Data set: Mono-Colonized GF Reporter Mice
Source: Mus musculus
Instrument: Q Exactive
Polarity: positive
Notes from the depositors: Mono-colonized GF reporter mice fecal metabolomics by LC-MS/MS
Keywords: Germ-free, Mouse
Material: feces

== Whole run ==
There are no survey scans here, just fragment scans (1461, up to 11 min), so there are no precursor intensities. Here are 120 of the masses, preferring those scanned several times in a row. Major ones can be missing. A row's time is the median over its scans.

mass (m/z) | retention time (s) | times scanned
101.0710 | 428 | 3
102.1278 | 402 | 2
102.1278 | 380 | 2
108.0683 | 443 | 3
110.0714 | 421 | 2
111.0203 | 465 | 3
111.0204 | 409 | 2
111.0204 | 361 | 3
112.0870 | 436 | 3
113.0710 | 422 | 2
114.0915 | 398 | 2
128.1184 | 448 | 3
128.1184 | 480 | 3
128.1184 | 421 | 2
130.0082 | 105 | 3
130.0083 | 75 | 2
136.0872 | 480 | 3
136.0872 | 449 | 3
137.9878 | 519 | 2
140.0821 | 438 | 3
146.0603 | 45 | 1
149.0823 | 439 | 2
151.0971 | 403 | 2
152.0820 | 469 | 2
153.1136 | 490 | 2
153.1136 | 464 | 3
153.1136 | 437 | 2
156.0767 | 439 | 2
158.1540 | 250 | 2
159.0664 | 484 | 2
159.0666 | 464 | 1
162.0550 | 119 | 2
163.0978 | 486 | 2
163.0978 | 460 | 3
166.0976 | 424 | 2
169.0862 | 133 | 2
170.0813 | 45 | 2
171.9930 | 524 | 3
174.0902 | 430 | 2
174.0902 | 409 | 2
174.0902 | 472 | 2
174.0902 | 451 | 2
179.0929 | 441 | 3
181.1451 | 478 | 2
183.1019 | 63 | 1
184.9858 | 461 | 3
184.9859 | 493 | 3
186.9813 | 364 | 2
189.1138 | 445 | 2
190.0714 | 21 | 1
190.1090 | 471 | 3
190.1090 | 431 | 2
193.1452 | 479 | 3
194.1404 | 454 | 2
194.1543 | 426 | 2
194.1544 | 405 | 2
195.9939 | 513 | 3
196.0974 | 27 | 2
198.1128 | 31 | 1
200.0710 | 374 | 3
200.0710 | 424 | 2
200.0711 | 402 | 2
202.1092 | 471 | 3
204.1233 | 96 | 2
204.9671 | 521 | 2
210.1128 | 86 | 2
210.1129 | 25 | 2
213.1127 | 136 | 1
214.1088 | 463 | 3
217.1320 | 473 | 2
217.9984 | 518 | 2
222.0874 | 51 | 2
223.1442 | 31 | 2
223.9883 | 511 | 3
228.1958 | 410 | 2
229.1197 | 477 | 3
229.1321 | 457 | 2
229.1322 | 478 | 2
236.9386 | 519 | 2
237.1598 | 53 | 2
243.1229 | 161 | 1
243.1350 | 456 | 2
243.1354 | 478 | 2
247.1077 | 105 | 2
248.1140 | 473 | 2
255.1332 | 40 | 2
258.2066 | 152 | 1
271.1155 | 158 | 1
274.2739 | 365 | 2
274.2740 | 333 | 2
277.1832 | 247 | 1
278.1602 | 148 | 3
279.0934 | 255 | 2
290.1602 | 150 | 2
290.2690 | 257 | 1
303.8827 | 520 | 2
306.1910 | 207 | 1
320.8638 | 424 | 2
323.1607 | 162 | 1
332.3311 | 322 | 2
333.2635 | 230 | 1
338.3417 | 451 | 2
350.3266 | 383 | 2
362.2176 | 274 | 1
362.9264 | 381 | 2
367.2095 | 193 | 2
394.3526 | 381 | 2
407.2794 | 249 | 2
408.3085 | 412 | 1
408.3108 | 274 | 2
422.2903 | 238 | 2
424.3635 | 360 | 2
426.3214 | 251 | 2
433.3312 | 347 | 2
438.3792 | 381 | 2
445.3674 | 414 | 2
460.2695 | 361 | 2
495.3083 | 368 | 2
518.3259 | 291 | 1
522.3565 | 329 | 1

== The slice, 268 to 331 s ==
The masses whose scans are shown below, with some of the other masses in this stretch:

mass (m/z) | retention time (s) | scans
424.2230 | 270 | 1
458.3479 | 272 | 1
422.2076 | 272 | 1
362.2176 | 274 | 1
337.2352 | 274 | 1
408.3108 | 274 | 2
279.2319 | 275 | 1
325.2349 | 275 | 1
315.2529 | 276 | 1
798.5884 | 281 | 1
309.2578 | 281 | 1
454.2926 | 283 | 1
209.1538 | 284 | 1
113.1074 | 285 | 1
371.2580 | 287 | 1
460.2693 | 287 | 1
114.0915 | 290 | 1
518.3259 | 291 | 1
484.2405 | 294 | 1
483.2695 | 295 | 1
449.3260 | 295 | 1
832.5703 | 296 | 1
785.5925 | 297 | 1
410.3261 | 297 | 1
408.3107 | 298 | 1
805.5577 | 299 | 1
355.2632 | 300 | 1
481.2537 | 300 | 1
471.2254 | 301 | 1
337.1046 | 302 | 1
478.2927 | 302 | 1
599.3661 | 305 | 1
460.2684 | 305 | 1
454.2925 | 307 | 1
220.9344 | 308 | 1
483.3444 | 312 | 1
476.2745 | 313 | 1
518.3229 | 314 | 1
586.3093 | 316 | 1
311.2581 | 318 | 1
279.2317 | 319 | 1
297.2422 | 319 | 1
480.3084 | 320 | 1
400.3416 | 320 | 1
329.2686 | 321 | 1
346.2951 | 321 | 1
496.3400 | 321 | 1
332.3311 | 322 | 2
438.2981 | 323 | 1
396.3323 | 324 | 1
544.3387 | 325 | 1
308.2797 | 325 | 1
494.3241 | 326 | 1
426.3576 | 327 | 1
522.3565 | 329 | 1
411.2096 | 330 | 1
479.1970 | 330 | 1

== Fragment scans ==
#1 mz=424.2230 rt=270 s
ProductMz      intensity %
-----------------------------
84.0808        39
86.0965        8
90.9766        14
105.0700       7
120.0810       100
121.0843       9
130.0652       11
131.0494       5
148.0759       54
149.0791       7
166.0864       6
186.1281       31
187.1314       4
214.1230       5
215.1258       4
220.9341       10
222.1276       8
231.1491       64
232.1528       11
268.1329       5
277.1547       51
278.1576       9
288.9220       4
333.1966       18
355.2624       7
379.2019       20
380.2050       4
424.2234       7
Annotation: Likely formula C24H29N3O4 ([M+H]+, ion C24H30N3O4+). Confidence 0.77. Class: Carboxylic acids and derivatives.
Fragment ions:
84.0808: C5H10N+
86.0965: C5H12N+
105.0700: C8H9+
120.0810: C8H10N+
130.0652: C9H8N+
131.0494: C9H7O+
148.0759: C9H10NO+
166.0864: C9H12NO2+
186.1281: C13H16N+
214.1230: C14H16NO+
222.1276: C16H16N+
231.1491: C14H19N2O+
268.1329: C17H18NO2+
277.1547: C15H21N2O3+
333.1966: C22H25N2O+ (loss of C2H5NO3)
379.2019: C23H27N2O3+ (loss of CH3NO)
424.2234: precursor

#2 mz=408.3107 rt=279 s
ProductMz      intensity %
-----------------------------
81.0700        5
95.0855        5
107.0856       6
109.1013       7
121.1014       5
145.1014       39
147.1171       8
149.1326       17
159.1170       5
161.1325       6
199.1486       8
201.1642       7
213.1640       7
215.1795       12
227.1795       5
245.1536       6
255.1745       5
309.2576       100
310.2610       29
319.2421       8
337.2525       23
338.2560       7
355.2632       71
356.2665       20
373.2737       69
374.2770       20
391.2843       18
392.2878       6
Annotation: Formula C24H38O4, ion [M+NH4]+. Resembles 12-Ketolithocholic acid (C1CC2C3CCC4CC(O)CCC4(C)C3CC(=O)C2(C)C1C(C)CCC(=O)O) but not peak for peak; possibly an isomer.
Fragment ions:
81.0700: C6H9+
95.0855: C7H11+
107.0856: C8H11+
109.1013: C8H13+
121.1014: C9H13+
145.1014: C11H13+
147.1171: C11H15+
149.1326: C11H17+
159.1170: C12H15+
161.1325: C12H17+
199.1486: C15H19+
201.1642: C15H21+
213.1640: C16H21+
215.1795: C16H23+
309.2576: C23H33+
337.2525: C24H33O+
355.2632: C24H35O2+ (loss of 2 H2O + NH3)
373.2737: C24H37O3+ (loss of H2O + NH3)
391.2843: C24H39O4+ (loss of NH3)

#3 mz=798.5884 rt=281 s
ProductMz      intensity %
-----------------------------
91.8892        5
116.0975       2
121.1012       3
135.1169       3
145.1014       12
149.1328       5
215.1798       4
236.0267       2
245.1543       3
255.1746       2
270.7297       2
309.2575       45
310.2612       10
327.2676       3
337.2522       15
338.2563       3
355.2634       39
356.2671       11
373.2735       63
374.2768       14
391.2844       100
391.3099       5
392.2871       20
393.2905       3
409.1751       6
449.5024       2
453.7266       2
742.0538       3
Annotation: Likely 12-Ketolithocholic acid, CC(CCC(=O)O)C1CCC2C3CCC4CC(O)CCC4(C)C3CC(=O)C12C or a close isomer (C24H38O4, [2M+NH4]+). This ion alone may not settle the call. Confidence 0.72.
Fragment ions:
145.1014: C11H13+
149.1328: C11H17+
215.1798: C16H23+
309.2575: C23H33+
337.2522: C24H33O+
355.2634: C24H35O2+
373.2735: C24H37O3+
391.2844: C24H39O4+

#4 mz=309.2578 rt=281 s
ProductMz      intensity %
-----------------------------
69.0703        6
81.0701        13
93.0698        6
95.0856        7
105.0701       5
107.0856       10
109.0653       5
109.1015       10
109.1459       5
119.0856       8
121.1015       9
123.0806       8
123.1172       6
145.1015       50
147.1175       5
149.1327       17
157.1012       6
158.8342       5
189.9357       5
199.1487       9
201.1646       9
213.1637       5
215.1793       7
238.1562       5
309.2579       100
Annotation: Ranked ion formulas (unconfirmed): C23H33+ 0.83. Under C23H33+: fragment formulas: 215.1793 C16H23+, 213.1637 C16H21+, 201.1646 C15H21+, 199.1487 C15H19+, 157.1012 C12H13+, 149.1327 C11H17+, 147.1175 C11H15+, 145.1015 C11H13+, 123.1172 C9H15+, 121.1015 C9H13+, 119.0856 C9H11+, 109.1015 C8H13+, 107.0856 C8H11+, 105.0701 C8H9+, 95.0856 C7H11+, 93.0698 C7H9+, 81.0701 C6H9+, 69.0703 C5H9+.

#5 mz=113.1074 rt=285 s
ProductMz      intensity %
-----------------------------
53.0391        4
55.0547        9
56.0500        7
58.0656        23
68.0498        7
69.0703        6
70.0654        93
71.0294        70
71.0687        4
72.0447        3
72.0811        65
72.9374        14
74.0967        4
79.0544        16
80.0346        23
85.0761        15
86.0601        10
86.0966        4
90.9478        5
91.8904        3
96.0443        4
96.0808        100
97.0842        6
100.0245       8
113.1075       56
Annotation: Ion formula C6H13N2+; adduct and structure open. Confidence 1.00.
Fragment ions:
53.0391: C4H5+ (loss of C2H8N2)
55.0547: C4H7+ (loss of C2H6N2)
56.0500: C3H6N+ (loss of C3H7N)
58.0656: C3H8N+ (loss of C3H5N)
68.0498: C4H6N+ (loss of C2H7N)
69.0703: C5H9+ (loss of CH4N2)
70.0654: C4H8N+ (loss of C2H5N)
72.0811: C4H10N+ (loss of C2H3N)
85.0761: C4H9N2+ (loss of C2H4)
86.0966: C5H12N+ (loss of HCN)
96.0808: C6H10N+ (loss of NH3)
113.1075: precursor

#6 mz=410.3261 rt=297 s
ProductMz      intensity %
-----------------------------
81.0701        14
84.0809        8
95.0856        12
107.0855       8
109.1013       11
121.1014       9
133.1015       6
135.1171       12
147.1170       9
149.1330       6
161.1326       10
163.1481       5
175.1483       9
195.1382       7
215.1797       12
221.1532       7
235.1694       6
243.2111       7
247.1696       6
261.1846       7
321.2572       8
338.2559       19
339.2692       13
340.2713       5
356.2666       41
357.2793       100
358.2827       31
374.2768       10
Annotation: Likely Deoxycholic acid, CC(CCC(=O)O)C1CCC2C3CCC4CC(O)CCC4(C)C3CC(O)C12C or a close isomer (C24H40O4, [M+NH4]+). Confidence 0.83. Class: Steroids and steroid derivatives.
Chance of each structure for C24H40O4 [M+NH4]+:
Deoxycholic acid, CC(CCC(=O)O)C1CCC2C3CCC4CC(O)CCC4(C)C3CC(O)C12C (0.40)
Hyodeoxycholic acid, CC(CCC(=O)O)C1CCC2C3CC(O)C4CC(O)CCC4(C)C3CCC12C (0.08)
ChenoDeoxyCholic acid, CC(CCC(=O)O)C1CCC2C3C(O)CC4CC(O)CCC4(C)C3CCC12C (0.08)
CC(CCC(=O)O)C1CCC2C3CCC4CC(O)CCC4(C)C3C(O)CC12C (0.04)
11beta,12beta-Dihydroxy-5beta-cholan-24-oic Acid, CC(CCC(=O)O)C1CCC2C3CCC4CCCCC4(C)C3C(O)C(O)C12C (0.04)
something else (0.36)
Fragment ions:
81.0701: C6H9+
95.0856: C7H11+
107.0855: C8H11+
109.1013: C8H13+
121.1014: C9H13+
133.1015: C10H13+
135.1171: C10H15+
147.1170: C11H15+
149.1330: C11H17+
161.1326: C12H17+
163.1481: C12H19+
175.1483: C13H19+
195.1382: C12H19O2+
215.1797: C16H23+
221.1532: C14H21O2+
235.1694: C15H23O2+
321.2572: C24H33+
339.2692: C24H35O+
357.2793: C24H37O2+ (loss of 2 H2O + NH3)

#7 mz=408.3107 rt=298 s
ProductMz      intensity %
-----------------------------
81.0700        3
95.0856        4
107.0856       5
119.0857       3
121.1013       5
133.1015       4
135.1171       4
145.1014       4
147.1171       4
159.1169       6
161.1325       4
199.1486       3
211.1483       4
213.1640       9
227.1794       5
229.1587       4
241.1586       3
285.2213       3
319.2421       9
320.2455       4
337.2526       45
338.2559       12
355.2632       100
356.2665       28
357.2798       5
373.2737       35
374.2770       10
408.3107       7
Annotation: [M+NH4]+ of C24H38O4; a weak lead is 7alpha-hydroxy-3-oxo-5beta-cholan-24-oate, CC(CCC(=O)O)C1CCC2C3C(O)CC4CC(=O)CCC4(C)C3CCC12C or something close to it. Confidence 0.68.
Fragment ions:
107.0856: C8H11+
121.1013: C9H13+
135.1171: C10H15+
147.1171: C11H15+
159.1169: C12H15+
213.1640: C16H21+
319.2421: C24H31+
337.2526: C24H33O+
355.2632: C24H35O2+ (loss of 2 H2O + NH3)
373.2737: C24H37O3+ (loss of H2O + NH3)
408.3107: precursor

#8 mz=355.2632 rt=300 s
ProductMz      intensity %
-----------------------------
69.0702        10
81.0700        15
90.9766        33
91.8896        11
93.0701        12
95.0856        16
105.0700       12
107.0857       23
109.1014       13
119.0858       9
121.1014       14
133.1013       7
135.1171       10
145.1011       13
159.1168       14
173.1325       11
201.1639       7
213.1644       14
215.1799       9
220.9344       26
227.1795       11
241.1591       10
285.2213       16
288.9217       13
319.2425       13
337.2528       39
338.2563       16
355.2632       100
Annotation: Appears at about the same time as scan 7, and the two masses fit one molecule, C24H38O4, as [M+NH4]+ there and [M+H-2H2O]+ here. So this ion is probably C24H35O2+.
Fragment ions:
69.0702: C5H9+
81.0700: C6H9+
93.0701: C7H9+
95.0856: C7H11+
105.0700: C8H9+
107.0857: C8H11+
109.1014: C8H13+
119.0858: C9H11+
121.1014: C9H13+
133.1013: C10H13+
135.1171: C10H15+
145.1011: C11H13+
159.1168: C12H15+
173.1325: C13H17+
201.1639: C15H21+
213.1644: C16H21+
215.1799: C16H23+
227.1795: C17H23+
241.1591: C17H21O+
285.2213: C20H29O+ (loss of C4H6O)
319.2425: C24H31+ (loss of 2 H2O)
337.2528: C24H33O+ (loss of H2O)
355.2632: precursor

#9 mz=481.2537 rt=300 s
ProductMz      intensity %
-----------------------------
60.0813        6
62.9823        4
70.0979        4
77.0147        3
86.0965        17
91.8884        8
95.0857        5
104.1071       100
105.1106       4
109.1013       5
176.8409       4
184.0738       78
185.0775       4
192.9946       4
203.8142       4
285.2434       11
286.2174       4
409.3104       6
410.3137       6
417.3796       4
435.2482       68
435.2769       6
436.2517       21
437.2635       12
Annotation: Neutral losses: CO2 to 437.2635, CH2O2 to 435.2482. Ranked ion formulas (unconfirmed): C24H37N2O8+ 0.76. The first would be C24H36N2O8 as [M+H]+. Under C24H37N2O8+: assigned ions: 435.2482 C23H35N2O6+, 285.2434 C17H33O3+, 109.1013 C8H13+, 104.1071 C5H14NO+, 95.0857 C7H11+, 86.0965 C5H12N+, 60.0813 C3H10N+.

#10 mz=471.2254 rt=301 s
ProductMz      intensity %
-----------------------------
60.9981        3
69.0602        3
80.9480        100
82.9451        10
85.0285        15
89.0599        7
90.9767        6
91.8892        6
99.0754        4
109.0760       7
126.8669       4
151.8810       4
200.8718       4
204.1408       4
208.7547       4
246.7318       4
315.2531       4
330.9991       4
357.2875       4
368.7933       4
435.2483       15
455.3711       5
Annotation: Neutral losses: HCl to 435.2483. Low-mass fragments fit 109.0760 C6H9N2+, 89.0599 C4H9O2+, 85.0285 C4H5O2+.

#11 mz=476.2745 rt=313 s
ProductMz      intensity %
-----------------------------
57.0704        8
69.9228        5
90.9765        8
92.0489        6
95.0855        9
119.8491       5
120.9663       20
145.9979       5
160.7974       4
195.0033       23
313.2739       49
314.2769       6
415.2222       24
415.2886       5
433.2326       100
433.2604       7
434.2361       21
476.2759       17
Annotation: C21H44NO7P, [M+Na]+: LPE 16:0 or an isomer (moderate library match).
Fragment ions:
95.0855: C7H11+
145.9979: C2H6NNaO3P+
195.0033: C3H9NaO6P+
313.2739: C19H37O3+
415.2222: C19H37NaO6P+ (loss of C2H7NO)
433.2326: C19H39NaO7P+ (loss of C2H5N)
476.2759: precursor

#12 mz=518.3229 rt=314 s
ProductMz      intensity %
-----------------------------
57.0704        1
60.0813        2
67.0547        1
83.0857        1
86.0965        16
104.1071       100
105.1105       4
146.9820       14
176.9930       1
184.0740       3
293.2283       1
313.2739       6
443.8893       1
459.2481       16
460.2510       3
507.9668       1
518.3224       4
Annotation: LPC 16:0, C24H50NO7P, [M+Na]+ (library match). Branching and the place of the chain on the backbone are not determined. Compound class: lysophosphatidylcholine.
Fragment ions:
57.0704: C4H9+
60.0813: C3H10N+
86.0965: C5H12N+
104.1071: C5H14NO+
146.9820: C2H5NaO4P+
313.2739: C19H37O3+
459.2481: C21H41NaO7P+ (loss of C3H9N)
518.3224: precursor

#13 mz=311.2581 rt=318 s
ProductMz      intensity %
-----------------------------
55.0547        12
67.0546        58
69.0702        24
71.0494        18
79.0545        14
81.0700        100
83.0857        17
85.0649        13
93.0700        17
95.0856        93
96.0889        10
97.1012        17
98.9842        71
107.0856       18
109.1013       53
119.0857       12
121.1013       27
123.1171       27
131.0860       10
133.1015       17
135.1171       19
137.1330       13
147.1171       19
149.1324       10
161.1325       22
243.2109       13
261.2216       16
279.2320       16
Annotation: Ion formula C19H35O3+; adduct and structure open. Confidence 1.00. Class: Fatty Acyls.
Fragment ions:
55.0547: C4H7+
67.0546: C5H7+
69.0702: C5H9+
71.0494: C4H7O+
79.0545: C6H7+
81.0700: C6H9+
83.0857: C6H11+
85.0649: C5H9O+
93.0700: C7H9+
95.0856: C7H11+
97.1012: C7H13+
107.0856: C8H11+
109.1013: C8H13+
119.0857: C9H11+
121.1013: C9H13+
123.1171: C9H15+
131.0860: C10H11+
133.1015: C10H13+
135.1171: C10H15+
137.1330: C10H17+
147.1171: C11H15+
149.1324: C11H17+
161.1325: C12H17+
243.2109: C18H27+
261.2216: C18H29O+
279.2320: C18H31O2+ (loss of CH4O)

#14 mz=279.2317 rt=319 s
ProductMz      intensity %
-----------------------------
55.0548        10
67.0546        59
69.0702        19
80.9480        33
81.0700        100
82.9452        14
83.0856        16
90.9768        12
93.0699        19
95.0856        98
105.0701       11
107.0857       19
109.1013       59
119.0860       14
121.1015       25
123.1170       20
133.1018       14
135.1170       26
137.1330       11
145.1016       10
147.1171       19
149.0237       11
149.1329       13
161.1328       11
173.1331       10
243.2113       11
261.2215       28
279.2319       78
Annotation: Ion formula C18H31O2+; adduct and structure open. Confidence 1.00. Class: Fatty Acyls.
Fragment ions:
55.0548: C4H7+
67.0546: C5H7+
69.0702: C5H9+
81.0700: C6H9+
83.0856: C6H11+
93.0699: C7H9+
95.0856: C7H11+
105.0701: C8H9+
107.0857: C8H11+
109.1013: C8H13+
119.0860: C9H11+
121.1015: C9H13+
123.1170: C9H15+
133.1018: C10H13+
135.1170: C10H15+
137.1330: C10H17+
145.1016: C11H13+
147.1171: C11H15+
149.1329: C11H17+
161.1328: C12H17+
243.2113: C18H27+ (loss of 2 H2O)
261.2215: C18H29O+ (loss of H2O)
279.2319: precursor

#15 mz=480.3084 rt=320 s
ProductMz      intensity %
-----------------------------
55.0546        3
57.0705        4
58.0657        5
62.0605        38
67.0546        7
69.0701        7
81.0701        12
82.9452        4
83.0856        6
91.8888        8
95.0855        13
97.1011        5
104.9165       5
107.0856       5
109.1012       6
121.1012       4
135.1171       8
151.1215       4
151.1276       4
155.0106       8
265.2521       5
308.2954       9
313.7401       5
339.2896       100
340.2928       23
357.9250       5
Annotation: Level 3: LPE 18:1 | C23H46NO7P | [M+H]+.
Fragment ions:
57.0705: C4H9+
58.0657: C3H8N+
62.0605: C2H8NO+
67.0546: C5H7+
69.0701: C5H9+
81.0701: C6H9+
83.0856: C6H11+
95.0855: C7H11+
97.1011: C7H13+
107.0856: C8H11+
109.1012: C8H13+
121.1012: C9H13+
135.1171: C10H15+
155.0106: C3H8O5P+
265.2521: C18H33O+
308.2954: C20H38NO+
339.2896: C21H39O3+

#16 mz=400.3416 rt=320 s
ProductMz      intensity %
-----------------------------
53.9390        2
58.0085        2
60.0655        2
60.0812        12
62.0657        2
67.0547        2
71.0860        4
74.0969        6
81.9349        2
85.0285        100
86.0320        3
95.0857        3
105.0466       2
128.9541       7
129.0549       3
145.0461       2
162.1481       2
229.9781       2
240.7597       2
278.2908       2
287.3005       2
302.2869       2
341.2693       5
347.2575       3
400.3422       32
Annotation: Level 3: CAR 16:0 | C23H45NO4 | [M+H]+.
Fragment ions:
60.0812: C3H10N+
74.0969: C4H12N+
85.0285: C4H5O2+
341.2693: C20H37O4+ (loss of C3H9N)
400.3422: precursor

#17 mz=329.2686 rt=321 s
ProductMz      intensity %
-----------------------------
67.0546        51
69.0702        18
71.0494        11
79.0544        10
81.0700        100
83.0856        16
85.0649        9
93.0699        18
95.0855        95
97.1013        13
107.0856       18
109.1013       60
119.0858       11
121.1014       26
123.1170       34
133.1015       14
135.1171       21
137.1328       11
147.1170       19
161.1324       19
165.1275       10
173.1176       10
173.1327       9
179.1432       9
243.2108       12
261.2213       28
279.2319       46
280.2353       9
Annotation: Likely formula C19H36O4 ([M+H]+, ion C19H37O4+). Confidence 0.86.
Fragment ions:
67.0546: C5H7+
69.0702: C5H9+
71.0494: C4H7O+
79.0544: C6H7+
81.0700: C6H9+
83.0856: C6H11+
85.0649: C5H9O+
93.0699: C7H9+
95.0855: C7H11+
97.1013: C7H13+
107.0856: C8H11+
109.1013: C8H13+
119.0858: C9H11+
121.1014: C9H13+
123.1170: C9H15+
133.1015: C10H13+
135.1171: C10H15+
137.1328: C10H17+
147.1170: C11H15+
161.1324: C12H17+
165.1275: C11H17O+
173.1176: C9H17O3+
173.1327: C13H17+
179.1432: C12H19O+
243.2108: C18H27+
261.2213: C18H29O+
279.2319: C18H31O2+

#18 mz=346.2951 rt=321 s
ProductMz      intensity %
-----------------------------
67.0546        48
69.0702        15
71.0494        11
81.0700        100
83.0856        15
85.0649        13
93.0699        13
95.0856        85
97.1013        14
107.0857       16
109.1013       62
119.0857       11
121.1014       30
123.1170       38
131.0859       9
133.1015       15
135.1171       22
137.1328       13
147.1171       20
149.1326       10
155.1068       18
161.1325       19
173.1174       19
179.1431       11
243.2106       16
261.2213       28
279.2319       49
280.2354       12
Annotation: Appears at about the same time as scan 17, and the two masses fit one molecule, C19H36O4, as [M+H]+ there and [M+NH4]+ here. That would make the ion C19H40NO4+.
Fragment ions:
67.0546: C5H7+
69.0702: C5H9+
71.0494: C4H7O+
81.0700: C6H9+
83.0856: C6H11+
85.0649: C5H9O+
93.0699: C7H9+
95.0856: C7H11+
97.1013: C7H13+
107.0857: C8H11+
109.1013: C8H13+
119.0857: C9H11+
121.1014: C9H13+
123.1170: C9H15+
131.0859: C10H11+
133.1015: C10H13+
135.1171: C10H15+
137.1328: C10H17+
147.1171: C11H15+
149.1326: C11H17+
155.1068: C9H15O2+
161.1325: C12H17+
173.1174: C9H17O3+
179.1431: C12H19O+
243.2106: C18H27+
261.2213: C18H29O+
279.2319: C18H31O2+

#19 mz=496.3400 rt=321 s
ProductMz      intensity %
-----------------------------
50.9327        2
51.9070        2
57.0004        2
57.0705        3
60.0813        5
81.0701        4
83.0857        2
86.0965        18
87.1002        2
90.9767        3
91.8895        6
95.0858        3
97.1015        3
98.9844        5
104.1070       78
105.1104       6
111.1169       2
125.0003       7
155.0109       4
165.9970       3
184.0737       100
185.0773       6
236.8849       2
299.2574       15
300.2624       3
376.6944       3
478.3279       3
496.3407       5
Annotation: lysophosphatidylcholine; LPC 16:0; C24H50NO7P; [M+H]+. The spectrum gives chain length, not branching or attachment site.
Fragment ions:
60.0813: C3H10N+
86.0965: C5H12N+
98.9844: H4O4P+
104.1070: C5H14NO+
125.0003: C2H6O4P+
155.0109: C3H8O5P+
184.0737: C5H15NO4P+
496.3407: precursor

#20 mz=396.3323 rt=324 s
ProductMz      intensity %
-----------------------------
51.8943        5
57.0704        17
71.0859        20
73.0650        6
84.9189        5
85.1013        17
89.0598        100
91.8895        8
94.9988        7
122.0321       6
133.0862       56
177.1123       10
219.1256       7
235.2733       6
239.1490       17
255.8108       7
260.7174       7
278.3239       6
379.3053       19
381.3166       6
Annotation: Likely formula C20H42O6 ([M+NH4]+, ion C20H46NO6+). Confidence 0.95. Class: Organooxygen compounds.
Chance of each structure for C20H42O6 [M+NH4]+:
2-[2-[2-[2-(2-decoxyethoxy)ethoxy]ethoxy]ethoxy]ethanol, CCCCCCCCCCOCCOCCOCCOCCOCCO (0.52)
CCCCC(C)CCCCOCCOCCOCCOCCOCCO (0.06)
CCCCCCC(C)CCOCCOCCOCCOCCOCCO (0.05)
CC(C)CCCCCCCOCCOCCOCCOCCOCCO (0.04)
CCCCCC(C)CCCOCCOCCOCCOCCOCCO (0.04)
something else (0.29)
Fragment ions:
57.0704: C4H9+
71.0859: C5H11+
73.0650: C4H9O+
85.1013: C6H13+
89.0598: C4H9O2+
133.0862: C6H13O3+
177.1123: C8H17O4+
239.1490: C10H23O6+
379.3053: C20H43O6+ (loss of NH3)

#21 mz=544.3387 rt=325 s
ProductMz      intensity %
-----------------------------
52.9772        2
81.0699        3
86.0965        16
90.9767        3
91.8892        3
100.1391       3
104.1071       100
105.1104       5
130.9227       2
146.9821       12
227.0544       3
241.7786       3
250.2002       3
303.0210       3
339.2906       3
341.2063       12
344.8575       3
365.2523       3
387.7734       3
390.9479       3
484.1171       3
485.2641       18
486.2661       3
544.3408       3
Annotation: Likely formula C26H52NO7P ([M+Na]+, ion C26H52NNaO7P+). Confidence 0.96. Class: Glycerophospholipids.
Fragment ions:
86.0965: C5H12N+
104.1071: C5H14NO+
146.9821: C2H5NaO4P+
485.2641: C23H43NaO7P+ (loss of C3H9N)
544.3408: precursor

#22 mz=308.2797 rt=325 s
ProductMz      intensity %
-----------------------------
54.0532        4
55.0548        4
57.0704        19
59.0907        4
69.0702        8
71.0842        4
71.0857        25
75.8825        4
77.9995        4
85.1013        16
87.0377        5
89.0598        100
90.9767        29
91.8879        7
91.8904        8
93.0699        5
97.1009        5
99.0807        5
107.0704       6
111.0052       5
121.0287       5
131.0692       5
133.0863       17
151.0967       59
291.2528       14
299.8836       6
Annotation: Likely formula C16H34O4 ([M+NH4]+, ion C16H38NO4+). Confidence 0.94. Class: Organooxygen compounds.
Chance of each structure for C16H34O4 [M+NH4]+:
2-[2-(2-decoxyethoxy)ethoxy]ethanol, CCCCCCCCCCOCCOCCOCCO (0.49)
2-[2-[2-(8-methylnonoxy)ethoxy]ethoxy]ethanol, CC(C)CCCCCCCOCCOCCOCCO (0.14)
2-[2-[2-(3-methylnonoxy)ethoxy]ethoxy]ethanol, CCCCCCC(C)CCOCCOCCOCCO (0.06)
2-[2-[2-(7-methylnonoxy)ethoxy]ethoxy]ethanol, CCC(C)CCCCCCOCCOCCOCCO (0.04)
something else (0.27)
Fragment ions:
55.0548: C4H7+
57.0704: C4H9+
69.0702: C5H9+
71.0857: C5H11+
85.1013: C6H13+
93.0699: C7H9+
97.1009: C7H13+
99.0807: C6H11O+
107.0704: C4H11O3+
151.0967: C6H15O4+
291.2528: C16H35O4+ (loss of NH3)

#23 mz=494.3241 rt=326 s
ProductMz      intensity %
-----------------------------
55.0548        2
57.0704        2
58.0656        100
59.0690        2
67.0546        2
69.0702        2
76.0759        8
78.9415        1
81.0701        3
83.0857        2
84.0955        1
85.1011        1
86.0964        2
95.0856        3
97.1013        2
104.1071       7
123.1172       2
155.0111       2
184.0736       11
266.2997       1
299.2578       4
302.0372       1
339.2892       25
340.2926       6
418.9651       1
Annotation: Likely formula C24H48NO7P ([M+H]+, ion C24H49NO7P+). Confidence 0.93. Class: Glycerophospholipids.
Chance of each structure for C24H48NO7P [M+H]+:
CCCCCCCCC=CCCCCCCCC(=O)OCC(O)COP(=O)(O)OCCNC (in silico) (0.21)
something else (0.79)
Fragment ions:
58.0656: C3H8N+
76.0759: C3H10NO+
104.1071: C5H14NO+
184.0736: C5H15NO4P+
339.2892: C21H39O3+

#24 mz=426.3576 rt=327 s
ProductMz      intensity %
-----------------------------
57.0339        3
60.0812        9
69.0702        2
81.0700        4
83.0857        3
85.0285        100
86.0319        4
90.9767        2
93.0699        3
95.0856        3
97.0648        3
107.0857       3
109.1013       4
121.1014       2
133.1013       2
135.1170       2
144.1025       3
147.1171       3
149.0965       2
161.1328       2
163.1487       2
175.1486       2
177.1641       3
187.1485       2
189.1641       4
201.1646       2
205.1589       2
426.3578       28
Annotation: Lipid: CAR 18:1 (C25H47NO4, [M+H]+).
Fragment ions:
60.0812: C3H10N+
85.0285: C4H5O2+
426.3578: precursor

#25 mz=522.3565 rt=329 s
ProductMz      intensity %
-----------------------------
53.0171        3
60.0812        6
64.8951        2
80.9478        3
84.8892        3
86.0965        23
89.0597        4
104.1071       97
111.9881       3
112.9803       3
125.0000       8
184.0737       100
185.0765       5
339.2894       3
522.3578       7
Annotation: Comes out with scan 21, and together they fit one molecule, C26H52NO7P, as [M+Na]+ there and [M+H]+ here. [M+H]+ of LPC 18:1, C26H52NO7P (rule-based lipid annotation).
Fragment ions:
60.0812: C3H10N+
86.0965: C5H12N+
104.1071: C5H14NO+
125.0000: C2H6O4P+
184.0737: C5H15NO4P+
522.3578: precursor

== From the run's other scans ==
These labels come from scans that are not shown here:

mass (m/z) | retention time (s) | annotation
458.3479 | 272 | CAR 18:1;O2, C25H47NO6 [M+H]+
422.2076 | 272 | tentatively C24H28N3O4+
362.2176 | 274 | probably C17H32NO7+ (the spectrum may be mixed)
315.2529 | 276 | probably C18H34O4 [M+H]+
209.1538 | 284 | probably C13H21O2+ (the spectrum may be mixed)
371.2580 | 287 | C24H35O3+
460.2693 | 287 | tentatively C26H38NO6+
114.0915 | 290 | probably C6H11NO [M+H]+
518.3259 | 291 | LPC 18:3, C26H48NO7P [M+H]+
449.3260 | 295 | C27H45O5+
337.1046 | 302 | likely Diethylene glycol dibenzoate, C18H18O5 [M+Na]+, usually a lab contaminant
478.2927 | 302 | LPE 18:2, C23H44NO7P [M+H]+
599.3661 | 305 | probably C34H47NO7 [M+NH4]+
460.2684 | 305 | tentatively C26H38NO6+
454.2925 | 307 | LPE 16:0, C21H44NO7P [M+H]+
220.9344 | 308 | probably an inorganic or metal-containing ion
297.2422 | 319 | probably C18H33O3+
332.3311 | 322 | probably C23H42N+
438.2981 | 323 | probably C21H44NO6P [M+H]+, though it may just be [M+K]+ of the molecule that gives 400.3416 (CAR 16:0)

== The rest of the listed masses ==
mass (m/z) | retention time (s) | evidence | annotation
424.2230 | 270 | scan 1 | probably C24H29N3O4 [M+H]+
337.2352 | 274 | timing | probably [M+Na]+ of the molecule that gives 315.2529 (C18H34O4)
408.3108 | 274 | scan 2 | tentatively 12-Ketolithocholic acid or an isomer, C24H38O4 [M+NH4]+
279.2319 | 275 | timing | probably [M+H-2H2O]+ of the molecule that gives 315.2529 (C18H34O4)
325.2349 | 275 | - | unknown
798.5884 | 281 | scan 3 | likely 12-Ketolithocholic acid or an isomer, C24H38O4 [2M+NH4]+
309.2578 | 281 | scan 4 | unknown
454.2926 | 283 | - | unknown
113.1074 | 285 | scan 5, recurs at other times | C6H13N2+ (perhaps background, or a peak's tail)
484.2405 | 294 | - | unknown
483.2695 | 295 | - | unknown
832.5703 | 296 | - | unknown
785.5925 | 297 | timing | probably [2M+H]+ of the molecule that gives 410.3261 (likely Deoxycholic acid or an isomer)
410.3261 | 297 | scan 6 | likely Deoxycholic acid or an isomer, C24H40O4 [M+NH4]+
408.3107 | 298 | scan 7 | tentatively 7alpha-hydroxy-3-oxo-5beta-cholan-24-oate or an isomer, C24H38O4 [M+NH4]+
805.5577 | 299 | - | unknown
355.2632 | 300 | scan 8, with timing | probably [M+H-2H2O]+ of the molecule that gives 408.3107 (tentatively 7alpha-hydroxy-3-oxo-5beta-cholan-24-oate or an isomer)
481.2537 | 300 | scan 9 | unknown
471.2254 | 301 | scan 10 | unknown
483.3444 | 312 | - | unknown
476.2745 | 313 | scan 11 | tentatively LPE 16:0 or an isomer, C21H44NO7P [M+Na]+
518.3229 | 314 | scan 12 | putatively LPC 16:0, C24H50NO7P [M+Na]+
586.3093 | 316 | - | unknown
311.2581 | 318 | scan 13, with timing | probably [M+H-H2O]+ of the molecule that gives 329.2686 (C19H36O4)
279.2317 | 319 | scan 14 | C18H31O2+
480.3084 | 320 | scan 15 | LPE 18:1, C23H46NO7P [M+H]+
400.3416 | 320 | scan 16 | CAR 16:0, C23H45NO4 [M+H]+
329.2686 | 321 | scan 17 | probably C19H36O4 [M+H]+
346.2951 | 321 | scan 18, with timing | probably [M+NH4]+ of the molecule that gives 329.2686 (C19H36O4)
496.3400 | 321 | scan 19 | LPC 16:0, C24H50NO7P [M+H]+
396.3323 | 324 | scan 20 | probably C20H42O6 [M+NH4]+
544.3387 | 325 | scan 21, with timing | probably [M+Na]+ of the molecule that gives 522.3565 (LPC 18:1)
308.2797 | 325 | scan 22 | probably C16H34O4 [M+NH4]+
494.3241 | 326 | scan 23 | probably C24H48NO7P [M+H]+
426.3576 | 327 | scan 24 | CAR 18:1, C25H47NO4 [M+H]+
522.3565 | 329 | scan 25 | LPC 18:1, C26H52NO7P [M+H]+
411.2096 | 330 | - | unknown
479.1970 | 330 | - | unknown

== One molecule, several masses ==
- At 276 s, 3 masses probably come from one molecule, C18H34O4: 315.2529 [M+H]+, 337.2352 [M+Na]+ and 279.2319 [M+H-2H2O]+.
- At 297 s, 2 masses probably come from one molecule, likely Deoxycholic acid or an isomer (C24H40O4): 410.3261 [M+NH4]+ and 785.5925 [2M+H]+.
- At 298 s, 2 masses probably come from one molecule, tentatively 7alpha-hydroxy-3-oxo-5beta-cholan-24-oate or an isomer (C24H38O4): 408.3107 [M+NH4]+ and 355.2632 [M+H-2H2O]+.
- At 321 s, 3 masses probably come from one molecule, C19H36O4: 329.2686 [M+H]+, 346.2951 [M+NH4]+ and 311.2581 [M+H-H2O]+.
- At 329 s, 2 masses probably come from one molecule, LPC 18:1 (C26H52NO7P): 522.3565 [M+H]+ and 544.3387 [M+Na]+.